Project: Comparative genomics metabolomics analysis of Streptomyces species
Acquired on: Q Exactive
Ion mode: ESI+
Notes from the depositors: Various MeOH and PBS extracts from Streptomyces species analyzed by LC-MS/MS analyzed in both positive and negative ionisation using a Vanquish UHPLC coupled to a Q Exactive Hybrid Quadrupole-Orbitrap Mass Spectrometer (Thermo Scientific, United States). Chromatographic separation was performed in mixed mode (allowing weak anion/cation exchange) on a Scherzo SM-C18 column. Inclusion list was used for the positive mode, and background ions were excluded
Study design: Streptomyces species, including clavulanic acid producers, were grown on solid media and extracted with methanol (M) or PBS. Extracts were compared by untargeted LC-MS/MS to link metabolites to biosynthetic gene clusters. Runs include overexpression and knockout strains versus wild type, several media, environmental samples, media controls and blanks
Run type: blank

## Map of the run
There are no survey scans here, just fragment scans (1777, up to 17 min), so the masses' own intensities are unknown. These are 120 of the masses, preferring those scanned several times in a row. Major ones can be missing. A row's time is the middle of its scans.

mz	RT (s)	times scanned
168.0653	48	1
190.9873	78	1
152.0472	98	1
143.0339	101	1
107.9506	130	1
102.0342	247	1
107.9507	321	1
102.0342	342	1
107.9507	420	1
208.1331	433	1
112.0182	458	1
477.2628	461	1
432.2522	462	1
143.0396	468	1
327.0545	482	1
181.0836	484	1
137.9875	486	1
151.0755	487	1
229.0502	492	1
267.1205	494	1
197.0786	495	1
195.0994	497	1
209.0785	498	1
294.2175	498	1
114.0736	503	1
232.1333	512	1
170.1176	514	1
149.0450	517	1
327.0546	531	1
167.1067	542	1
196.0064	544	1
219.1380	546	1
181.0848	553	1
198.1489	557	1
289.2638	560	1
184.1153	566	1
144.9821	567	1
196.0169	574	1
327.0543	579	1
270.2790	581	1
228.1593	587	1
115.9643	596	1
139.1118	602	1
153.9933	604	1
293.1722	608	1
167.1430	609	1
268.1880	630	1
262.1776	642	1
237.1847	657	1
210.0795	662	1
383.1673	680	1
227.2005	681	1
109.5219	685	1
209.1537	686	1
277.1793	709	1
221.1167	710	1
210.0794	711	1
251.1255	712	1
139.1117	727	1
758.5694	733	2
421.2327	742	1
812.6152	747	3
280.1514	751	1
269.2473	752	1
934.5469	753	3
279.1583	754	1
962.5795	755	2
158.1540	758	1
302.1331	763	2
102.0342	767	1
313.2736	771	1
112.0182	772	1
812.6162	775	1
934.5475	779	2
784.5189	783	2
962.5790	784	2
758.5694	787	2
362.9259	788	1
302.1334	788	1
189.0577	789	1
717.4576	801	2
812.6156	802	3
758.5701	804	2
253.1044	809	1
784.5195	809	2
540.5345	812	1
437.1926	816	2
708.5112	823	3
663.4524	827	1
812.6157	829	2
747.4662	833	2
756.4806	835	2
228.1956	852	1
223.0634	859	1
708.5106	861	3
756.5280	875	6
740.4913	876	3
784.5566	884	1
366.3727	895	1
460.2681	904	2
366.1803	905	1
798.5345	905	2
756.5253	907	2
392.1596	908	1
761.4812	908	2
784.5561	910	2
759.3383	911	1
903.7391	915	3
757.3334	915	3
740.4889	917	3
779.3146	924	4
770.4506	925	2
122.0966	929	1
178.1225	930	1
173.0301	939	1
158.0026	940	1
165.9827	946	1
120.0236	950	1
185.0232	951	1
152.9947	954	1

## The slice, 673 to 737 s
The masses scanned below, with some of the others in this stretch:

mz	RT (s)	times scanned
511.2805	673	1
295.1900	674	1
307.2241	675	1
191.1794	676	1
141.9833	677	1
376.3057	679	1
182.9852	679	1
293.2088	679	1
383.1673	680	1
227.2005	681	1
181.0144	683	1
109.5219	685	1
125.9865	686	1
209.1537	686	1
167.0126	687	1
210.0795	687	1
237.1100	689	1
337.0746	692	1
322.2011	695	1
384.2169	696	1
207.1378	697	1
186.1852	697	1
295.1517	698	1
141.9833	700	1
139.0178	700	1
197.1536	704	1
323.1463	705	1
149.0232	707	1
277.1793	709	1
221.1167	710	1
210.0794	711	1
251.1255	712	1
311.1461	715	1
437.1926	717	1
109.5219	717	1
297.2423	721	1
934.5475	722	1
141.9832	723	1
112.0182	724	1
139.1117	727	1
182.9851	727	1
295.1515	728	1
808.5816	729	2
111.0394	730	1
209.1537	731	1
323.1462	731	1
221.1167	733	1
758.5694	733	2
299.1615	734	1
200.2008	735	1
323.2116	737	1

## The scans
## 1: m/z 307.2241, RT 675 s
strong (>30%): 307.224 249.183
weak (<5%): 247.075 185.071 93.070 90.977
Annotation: C17H32NaO3+; most likely C17H32O3 as [M+Na]+. No structure assigned. (p = 0.72).
Fragment ions:
m/z 307.224 precursor
m/z 249.183 C14H26NaO2+ (loss of C3H6O)

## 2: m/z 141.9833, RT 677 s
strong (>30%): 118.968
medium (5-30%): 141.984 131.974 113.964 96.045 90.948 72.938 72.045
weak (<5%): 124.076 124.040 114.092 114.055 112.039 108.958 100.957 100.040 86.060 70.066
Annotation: Probably not a sample metabolite as such: chromium adduct ion, CrC2H6N2O2+. (p = 0.60)

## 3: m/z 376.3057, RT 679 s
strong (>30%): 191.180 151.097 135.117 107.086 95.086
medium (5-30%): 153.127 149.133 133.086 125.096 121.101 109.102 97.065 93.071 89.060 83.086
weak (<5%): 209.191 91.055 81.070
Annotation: C20H42NO5+; most likely C20H38O5 as [M+NH4]+. No structure assigned. (p = 0.89).
Fragment ions:
m/z 191.180 C14H23+
m/z 153.127 C10H17O+
m/z 151.097 C6H15O4+
m/z 149.133 C11H17+
m/z 135.117 C10H15+
m/z 125.096 C8H13O+
m/z 121.101 C9H13+
m/z 109.102 C8H13+
m/z 107.086 C8H11+
m/z 97.065 C6H9O+
m/z 95.086 C7H11+
m/z 93.071 C7H9+
m/z 91.055 C7H7+
m/z 83.086 C6H11+
m/z 81.070 C6H9+

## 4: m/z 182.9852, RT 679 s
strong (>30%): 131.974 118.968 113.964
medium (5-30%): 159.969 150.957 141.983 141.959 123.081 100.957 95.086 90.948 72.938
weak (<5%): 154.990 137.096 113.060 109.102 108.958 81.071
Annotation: Reads as inorganic or metal-containing ion. (p = 0.80)

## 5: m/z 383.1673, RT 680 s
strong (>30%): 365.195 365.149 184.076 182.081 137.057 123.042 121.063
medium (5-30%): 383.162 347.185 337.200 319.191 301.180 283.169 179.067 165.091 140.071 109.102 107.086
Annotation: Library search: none. No formula scored well. By mass alone: 140.071 C7H10NO2+, 109.102 C8H13+, 107.086 C8H11+.

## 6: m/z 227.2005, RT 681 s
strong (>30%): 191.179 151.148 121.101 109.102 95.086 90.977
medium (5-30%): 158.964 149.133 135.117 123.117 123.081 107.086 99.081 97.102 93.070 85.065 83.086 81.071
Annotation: C14H27O2+; most likely C14H26O2 as [M+H]+. No structure assigned. (p = 0.97).
Fragment ions:
m/z 191.179 C14H23+ (loss of 2 H2O)
m/z 151.148 C11H19+ (loss of C3H8O2)
m/z 149.133 C11H17+
m/z 123.117 C9H15+ (loss of C5H12O2)
m/z 123.081 C8H11O+
m/z 121.101 C9H13+
m/z 109.102 C8H13+ (loss of C6H14O2)
m/z 107.086 C8H11+
m/z 99.081 C6H11O+ (loss of C8H16O)
m/z 97.102 C7H13+ (loss of C7H14O2)
m/z 95.086 C7H11+ (loss of C7H16O2)
m/z 93.070 C7H9+
m/z 85.065 C5H9O+ (loss of C9H18O)
m/z 83.086 C6H11+ (loss of C8H16O2)
m/z 81.071 C6H9+ (loss of C8H18O2)

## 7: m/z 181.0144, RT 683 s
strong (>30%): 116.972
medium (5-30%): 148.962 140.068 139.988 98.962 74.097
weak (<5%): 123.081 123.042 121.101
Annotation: Reads as inorganic or metal-containing ion. (p = 0.80)

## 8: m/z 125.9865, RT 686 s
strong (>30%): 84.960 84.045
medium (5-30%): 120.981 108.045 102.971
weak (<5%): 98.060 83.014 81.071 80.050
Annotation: Probably not a sample metabolite as such: calcium adduct ion, CaC3H4NO2+. (p = 0.65)

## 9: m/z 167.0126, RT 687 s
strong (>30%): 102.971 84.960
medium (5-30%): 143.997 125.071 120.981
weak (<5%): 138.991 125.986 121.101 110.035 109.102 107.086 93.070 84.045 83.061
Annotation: Reads as inorganic or metal-containing ion. (p = 0.80)

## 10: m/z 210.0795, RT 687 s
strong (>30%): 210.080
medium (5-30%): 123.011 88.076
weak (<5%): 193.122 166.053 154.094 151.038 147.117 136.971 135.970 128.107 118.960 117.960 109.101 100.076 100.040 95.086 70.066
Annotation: [M+H]+ of C7H15NO4S; a weak lead is 3[N-Morpholino]propane sulfonic acid, O=S(=O)(O)CCCN1CCOCC1 or something close to it. (p = 0.69).
Possible structures (probability):
3[N-Morpholino]propane sulfonic acid, O=S(=O)(O)CCCN1CCOCC1 as [M+H]+ (26%)
3-[bis(2-hydroxyethyl)amino]propane-1-sulfonic acid, O=S(=O)(O)CCCN(CCO)CCO as [M+H-H2O]+ (7%)
none of these (67%)
Fragment ions:
m/z 210.080 precursor
m/z 166.053 C5H12NO3S+ (loss of C2H4O)
m/z 128.107 C7H14NO+ (loss of H2O3S)
m/z 123.011 C3H7O3S+ (loss of C4H9NO)
m/z 100.076 C5H10NO+ (loss of C2H6O3S)
m/z 100.040 C4H6NO2+
m/z 95.086 C7H11+
m/z 88.076 C4H10NO+ (loss of C3H6O3S)
m/z 70.066 C4H8N+ (loss of C3H8O4S)

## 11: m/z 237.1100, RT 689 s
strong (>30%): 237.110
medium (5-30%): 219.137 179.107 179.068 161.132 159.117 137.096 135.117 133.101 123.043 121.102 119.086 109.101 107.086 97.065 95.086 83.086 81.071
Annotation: Tentative composition C11H18NaO4+. A better scan would help confirm this. (p = 0.70).
Fragment ions:
m/z 237.110 precursor
m/z 179.107 C11H15O2+
m/z 179.068 C8H12NaO3+ (loss of C3H6O)
m/z 137.096 C9H13O+ (loss of C2H5NaO3)
m/z 135.117 C10H15+ (loss of CH3NaO4)
m/z 133.101 C10H13+
m/z 123.043 C5H8NaO2+ (loss of C6H10O2)
m/z 121.102 C9H13+ (loss of C2H5NaO4)
m/z 119.086 C9H11+
m/z 109.101 C8H13+ (loss of C3H5NaO4)
m/z 107.086 C8H11+ (loss of C3H7NaO4)
m/z 97.065 C6H9O+ (loss of C5H9NaO3)
m/z 95.086 C7H11+ (loss of C4H7NaO4)
m/z 83.086 C6H11+ (loss of C5H7NaO4)
m/z 81.071 C6H9+ (loss of C5H9NaO4)

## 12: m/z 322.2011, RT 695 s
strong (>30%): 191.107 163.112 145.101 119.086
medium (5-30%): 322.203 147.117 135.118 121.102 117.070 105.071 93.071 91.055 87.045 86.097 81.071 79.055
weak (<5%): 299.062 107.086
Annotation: [M+H]+ of C18H27NO4; probably CFA-L-isoleucine, CCC1C=C(C(=O)NC(C(=O)O)C(C)CC)C2CCC(=O)C2C1 or a near isomer. (p = 0.71). Class: Carboxylic acids and derivatives.
Possible structures for C18H27NO4 [M+H]+ (probability):
CFA-L-isoleucine, CCC1C=C(C(=O)NC(C(=O)O)C(C)CC)C2CCC(=O)C2C1 (44%)
none of these (56%)
Fragment ions:
m/z 322.203 precursor
m/z 191.107 C12H15O2+ (loss of C6H13NO2)
m/z 163.112 C11H15O+ (loss of C7H13NO3)
m/z 147.117 C11H15+ (loss of C7H13NO4)
m/z 145.101 C11H13+ (loss of C7H15NO4)
m/z 135.118 C10H15+ (loss of C8H13NO4)
m/z 121.102 C9H13+
m/z 119.086 C9H11+
m/z 117.070 C9H9+
m/z 107.086 C8H11+
m/z 105.071 C8H9+
m/z 93.071 C7H9+
m/z 91.055 C7H7+
m/z 87.045 C4H7O2+
m/z 86.097 C5H12N+
m/z 81.071 C6H9+
m/z 79.055 C6H7+

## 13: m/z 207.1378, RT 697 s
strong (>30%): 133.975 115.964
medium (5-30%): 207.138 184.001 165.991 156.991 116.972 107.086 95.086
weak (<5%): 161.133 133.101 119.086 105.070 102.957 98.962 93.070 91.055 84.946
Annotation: Tentative composition C13H19O2+. Some main peaks are unassigned, so the spectrum may be mixed.

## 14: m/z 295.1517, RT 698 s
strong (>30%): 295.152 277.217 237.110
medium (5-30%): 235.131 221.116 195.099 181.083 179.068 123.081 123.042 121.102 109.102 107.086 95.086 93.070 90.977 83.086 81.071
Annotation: C14H24NaO5+; most likely C14H24O5 as [M+Na]+. No structure assigned. A better scan would help confirm this. (p = 0.70).
Fragment ions:
m/z 295.152 precursor
m/z 237.110 C11H18NaO4+ (loss of C3H6O)
m/z 235.131 C12H20NaO3+ (loss of C2H4O2)
m/z 221.116 C11H18NaO3+ (loss of C3H6O2)
m/z 195.099 C9H16NaO3+ (loss of C5H8O2)
m/z 181.083 C8H14NaO3+ (loss of C6H10O2)
m/z 179.068 C8H12NaO3+ (loss of C6H12O2)
m/z 123.081 C8H11O+ (loss of C6H13NaO4)
m/z 123.042 C5H8NaO2+ (loss of C9H16O3)
m/z 121.102 C9H13+ (loss of C5H11NaO5)
m/z 109.102 C8H13+ (loss of C6H11NaO5)
m/z 107.086 C8H11+ (loss of C6H13NaO5)
m/z 95.086 C7H11+
m/z 93.070 C7H9+
m/z 83.086 C6H11+
m/z 81.071 C6H9+

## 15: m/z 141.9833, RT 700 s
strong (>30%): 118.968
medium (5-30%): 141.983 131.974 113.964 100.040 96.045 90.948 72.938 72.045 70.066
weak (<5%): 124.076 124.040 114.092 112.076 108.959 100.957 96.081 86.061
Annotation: Probably not a sample metabolite as such: chromium adduct ion, CrC2H6N2O2+. (p = 0.60)

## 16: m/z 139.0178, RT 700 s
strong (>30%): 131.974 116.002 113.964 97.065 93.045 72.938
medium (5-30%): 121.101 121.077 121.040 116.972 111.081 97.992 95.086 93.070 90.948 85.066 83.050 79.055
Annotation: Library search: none. No formula scored well.

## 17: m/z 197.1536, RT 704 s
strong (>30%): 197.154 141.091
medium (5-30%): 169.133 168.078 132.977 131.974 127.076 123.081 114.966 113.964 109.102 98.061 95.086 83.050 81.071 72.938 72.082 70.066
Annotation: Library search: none. No formula scored well. Mass differences fit C4H8 to 141.091. By mass alone: 141.091 C8H13O2+, 127.076 C7H11O2+, 123.081 C8H11O+, 109.102 C8H13+, 95.086 C7H11+, 83.050 C5H7O+.

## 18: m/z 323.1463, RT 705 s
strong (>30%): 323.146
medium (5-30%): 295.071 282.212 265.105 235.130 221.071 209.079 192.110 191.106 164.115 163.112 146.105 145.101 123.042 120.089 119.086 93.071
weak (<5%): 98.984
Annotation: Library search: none. No formula scored well. By mass alone: 163.112 C11H15O+, 145.101 C11H13+, 119.086 C9H11+.

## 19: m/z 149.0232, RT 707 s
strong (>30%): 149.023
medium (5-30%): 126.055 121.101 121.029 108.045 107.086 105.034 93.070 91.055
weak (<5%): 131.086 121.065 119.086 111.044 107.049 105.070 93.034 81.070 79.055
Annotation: Ion formula C8H5O3+; adduct and structure open.

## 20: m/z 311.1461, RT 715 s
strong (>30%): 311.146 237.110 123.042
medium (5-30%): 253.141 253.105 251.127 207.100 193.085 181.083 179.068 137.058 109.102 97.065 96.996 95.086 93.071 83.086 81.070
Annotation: C14H24NaO6+; most likely C14H24O6 as [M+Na]+. No structure assigned. (p = 0.82).
Fragment ions:
m/z 311.146 precursor
m/z 253.141 C12H22NaO4+ (loss of C2H2O2)
m/z 253.105 C11H18NaO5+ (loss of C3H6O)
m/z 251.127 C12H20NaO4+ (loss of C2H4O2)
m/z 237.110 C11H18NaO4+ (loss of C3H6O2)
m/z 207.100 C10H16NaO3+ (loss of C4H8O3)
m/z 193.085 C9H14NaO3+ (loss of C5H10O3)
m/z 181.083 C8H14NaO3+ (loss of C6H10O3)
m/z 179.068 C8H12NaO3+ (loss of C6H12O3)
m/z 137.058 C6H10NaO2+ (loss of C8H14O4)
m/z 123.042 C5H8NaO2+ (loss of C9H16O4)
m/z 109.102 C8H13+
m/z 97.065 C6H9O+
m/z 95.086 C7H11+
m/z 93.071 C7H9+
m/z 83.086 C6H11+
m/z 81.070 C6H9+

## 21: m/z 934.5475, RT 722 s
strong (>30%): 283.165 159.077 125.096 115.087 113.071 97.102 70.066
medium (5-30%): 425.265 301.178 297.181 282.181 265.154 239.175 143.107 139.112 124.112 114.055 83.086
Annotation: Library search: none. No formula scored well. By mass alone: 159.077 C6H11N2O3+, 143.107 C8H15O2+, 139.112 C9H15O+, 125.096 C8H13O+, 124.112 C8H14N+, 115.087 C5H11N2O+, 114.055 C5H8NO2+, 113.071 C5H9N2O+, 97.102 C7H13+, 83.086 C6H11+.

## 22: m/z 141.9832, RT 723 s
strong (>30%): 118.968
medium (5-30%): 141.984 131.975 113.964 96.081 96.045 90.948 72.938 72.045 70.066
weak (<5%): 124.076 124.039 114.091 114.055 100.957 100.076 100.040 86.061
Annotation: Probably not a sample metabolite as such: chromium adduct ion, CrC2H6N2O2+. (p = 0.60)

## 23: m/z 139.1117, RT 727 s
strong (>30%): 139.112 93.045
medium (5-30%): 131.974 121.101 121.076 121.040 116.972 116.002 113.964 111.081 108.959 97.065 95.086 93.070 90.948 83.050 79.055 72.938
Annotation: C9H15O+; most likely C9H14O as [M+H]+. No structure assigned.

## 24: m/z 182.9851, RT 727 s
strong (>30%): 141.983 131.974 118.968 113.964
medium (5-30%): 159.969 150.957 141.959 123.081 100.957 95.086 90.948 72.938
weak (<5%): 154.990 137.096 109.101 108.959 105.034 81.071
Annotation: Reads as inorganic or metal-containing ion. (p = 0.80)

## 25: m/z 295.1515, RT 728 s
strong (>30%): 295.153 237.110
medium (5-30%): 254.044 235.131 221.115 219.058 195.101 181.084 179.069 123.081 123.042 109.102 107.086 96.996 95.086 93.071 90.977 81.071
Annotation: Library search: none. No formula scored well. Mass differences fit C2H4O2 to 235.131. By mass alone: 123.081 C8H11O+, 109.102 C8H13+, 107.086 C8H11+, 95.086 C7H11+.

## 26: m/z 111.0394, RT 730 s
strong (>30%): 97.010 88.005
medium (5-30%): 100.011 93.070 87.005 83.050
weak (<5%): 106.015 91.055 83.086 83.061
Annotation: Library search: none. No formula scored well.

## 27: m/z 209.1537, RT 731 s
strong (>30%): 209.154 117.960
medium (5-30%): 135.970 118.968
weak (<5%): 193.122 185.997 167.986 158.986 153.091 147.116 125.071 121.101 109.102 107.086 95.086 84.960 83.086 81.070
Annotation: C13H21O2+; most likely C13H20O2 as [M+H]+. No structure assigned.

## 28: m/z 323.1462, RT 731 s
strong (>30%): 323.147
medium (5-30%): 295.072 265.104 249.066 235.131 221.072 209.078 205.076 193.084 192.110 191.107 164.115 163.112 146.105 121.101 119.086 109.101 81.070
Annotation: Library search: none. No formula scored well. By mass alone: 163.112 C11H15O+, 121.101 C9H13+, 119.086 C9H11+, 109.101 C8H13+, 81.070 C6H9+.

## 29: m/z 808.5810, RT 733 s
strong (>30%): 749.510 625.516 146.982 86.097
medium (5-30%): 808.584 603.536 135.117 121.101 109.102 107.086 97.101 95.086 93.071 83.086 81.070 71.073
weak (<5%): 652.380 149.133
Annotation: C44H84NNaO8P+; most likely C44H84NO8P as [M+Na]+. No structure assigned. (p = 0.71). Class: Glycerophospholipids.
Fragment ions:
m/z 808.584 precursor
m/z 749.510 C41H75NaO8P+ (loss of C3H9N)
m/z 603.536 C39H71O4+
m/z 146.982 C2H5NaO4P+
m/z 135.117 C10H15+
m/z 121.101 C9H13+
m/z 109.102 C8H13+
m/z 107.086 C8H11+
m/z 97.101 C7H13+
m/z 95.086 C7H11+
m/z 93.071 C7H9+
m/z 86.097 C5H12N+
m/z 83.086 C6H11+
m/z 81.070 C6H9+

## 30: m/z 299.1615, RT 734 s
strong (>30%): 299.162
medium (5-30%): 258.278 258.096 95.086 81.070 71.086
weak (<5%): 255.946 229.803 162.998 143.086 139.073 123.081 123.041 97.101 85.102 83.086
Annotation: Tentative composition C17H24NaO3+. (p = 0.63). Class: Benzene and substituted derivatives.
Fragment ions:
m/z 299.162 precursor
m/z 143.086 C11H11+ (loss of C6H13NaO3)
m/z 139.073 C6H12NaO2+ (loss of C11H12O)
m/z 123.081 C8H11O+ (loss of C9H13NaO2)
m/z 123.041 C5H8NaO2+ (loss of C12H16O)
m/z 97.101 C7H13+
m/z 95.086 C7H11+
m/z 85.102 C6H13+
m/z 83.086 C6H11+
m/z 81.070 C6H9+
m/z 71.086 C5H11+

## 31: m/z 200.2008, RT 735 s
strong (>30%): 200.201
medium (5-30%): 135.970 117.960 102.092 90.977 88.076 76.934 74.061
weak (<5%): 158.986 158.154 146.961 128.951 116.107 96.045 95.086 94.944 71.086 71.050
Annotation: C12H26NO+; most likely C12H25NO as [M+H]+. No structure assigned.

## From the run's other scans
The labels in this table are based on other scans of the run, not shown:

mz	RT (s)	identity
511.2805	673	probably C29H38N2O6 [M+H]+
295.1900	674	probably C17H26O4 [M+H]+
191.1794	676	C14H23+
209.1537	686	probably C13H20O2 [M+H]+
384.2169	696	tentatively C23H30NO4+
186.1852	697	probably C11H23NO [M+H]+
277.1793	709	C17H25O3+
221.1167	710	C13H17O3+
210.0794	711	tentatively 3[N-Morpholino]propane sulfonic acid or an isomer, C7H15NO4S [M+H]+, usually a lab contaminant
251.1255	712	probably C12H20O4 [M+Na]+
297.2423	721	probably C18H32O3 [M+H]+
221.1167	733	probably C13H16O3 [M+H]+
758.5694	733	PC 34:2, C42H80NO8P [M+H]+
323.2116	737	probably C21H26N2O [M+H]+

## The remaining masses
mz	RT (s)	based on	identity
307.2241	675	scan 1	probably C17H32O3 [M+Na]+
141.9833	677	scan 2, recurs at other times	probably a chromium adduct ion (perhaps background, or a peak's tail)
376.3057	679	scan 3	probably C20H38O5 [M+NH4]+
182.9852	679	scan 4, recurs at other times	probably an inorganic or metal-containing ion (perhaps background, or a peak's tail)
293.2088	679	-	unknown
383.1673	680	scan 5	unknown
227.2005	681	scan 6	probably C14H26O2 [M+H]+
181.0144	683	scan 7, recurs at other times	probably an inorganic or metal-containing ion (perhaps background, or a peak's tail)
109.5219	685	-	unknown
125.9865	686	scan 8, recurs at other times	probably a calcium adduct ion (perhaps background, or a peak's tail)
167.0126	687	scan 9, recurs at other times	probably an inorganic or metal-containing ion (perhaps background, or a peak's tail)
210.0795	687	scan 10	tentatively 3[N-Morpholino]propane sulfonic acid or an isomer, C7H15NO4S [M+H]+, usually a lab contaminant
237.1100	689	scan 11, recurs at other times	tentatively C11H18NaO4+ (perhaps background, or a peak's tail)
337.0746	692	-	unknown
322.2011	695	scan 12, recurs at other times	likely CFA-L-isoleucine or an isomer, C18H27NO4 [M+H]+ (perhaps background, or a peak's tail)
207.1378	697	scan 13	tentatively C13H19O2+ (the spectrum may be mixed)
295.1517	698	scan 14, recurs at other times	probably C14H24O5 [M+Na]+ (perhaps background, or a peak's tail)
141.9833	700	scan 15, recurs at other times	probably a chromium adduct ion (perhaps background, or a peak's tail)
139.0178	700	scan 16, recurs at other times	unknown (perhaps background, or a peak's tail)
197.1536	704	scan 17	unknown
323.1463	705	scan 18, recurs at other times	unknown (perhaps background, or a peak's tail)
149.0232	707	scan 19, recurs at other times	probably C8H5O3+ (perhaps background, or a peak's tail)
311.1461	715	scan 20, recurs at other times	probably C14H24O6 [M+Na]+ (perhaps background, or a peak's tail)
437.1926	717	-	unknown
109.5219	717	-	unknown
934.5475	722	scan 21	unknown
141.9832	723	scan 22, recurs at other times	probably a chromium adduct ion (perhaps background, or a peak's tail)
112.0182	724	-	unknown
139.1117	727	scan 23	probably C9H14O [M+H]+
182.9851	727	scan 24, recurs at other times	probably an inorganic or metal-containing ion (perhaps background, or a peak's tail)
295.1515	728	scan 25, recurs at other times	unknown (perhaps background, or a peak's tail)
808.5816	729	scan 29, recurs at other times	probably C44H84NO8P [M+Na]+ (perhaps background, or a peak's tail)
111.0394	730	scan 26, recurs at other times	unknown (perhaps background, or a peak's tail)
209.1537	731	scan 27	probably C13H20O2 [M+H]+
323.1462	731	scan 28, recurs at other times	unknown (perhaps background, or a peak's tail)
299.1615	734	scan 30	tentatively C17H24NaO3+
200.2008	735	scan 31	probably C12H25NO [M+H]+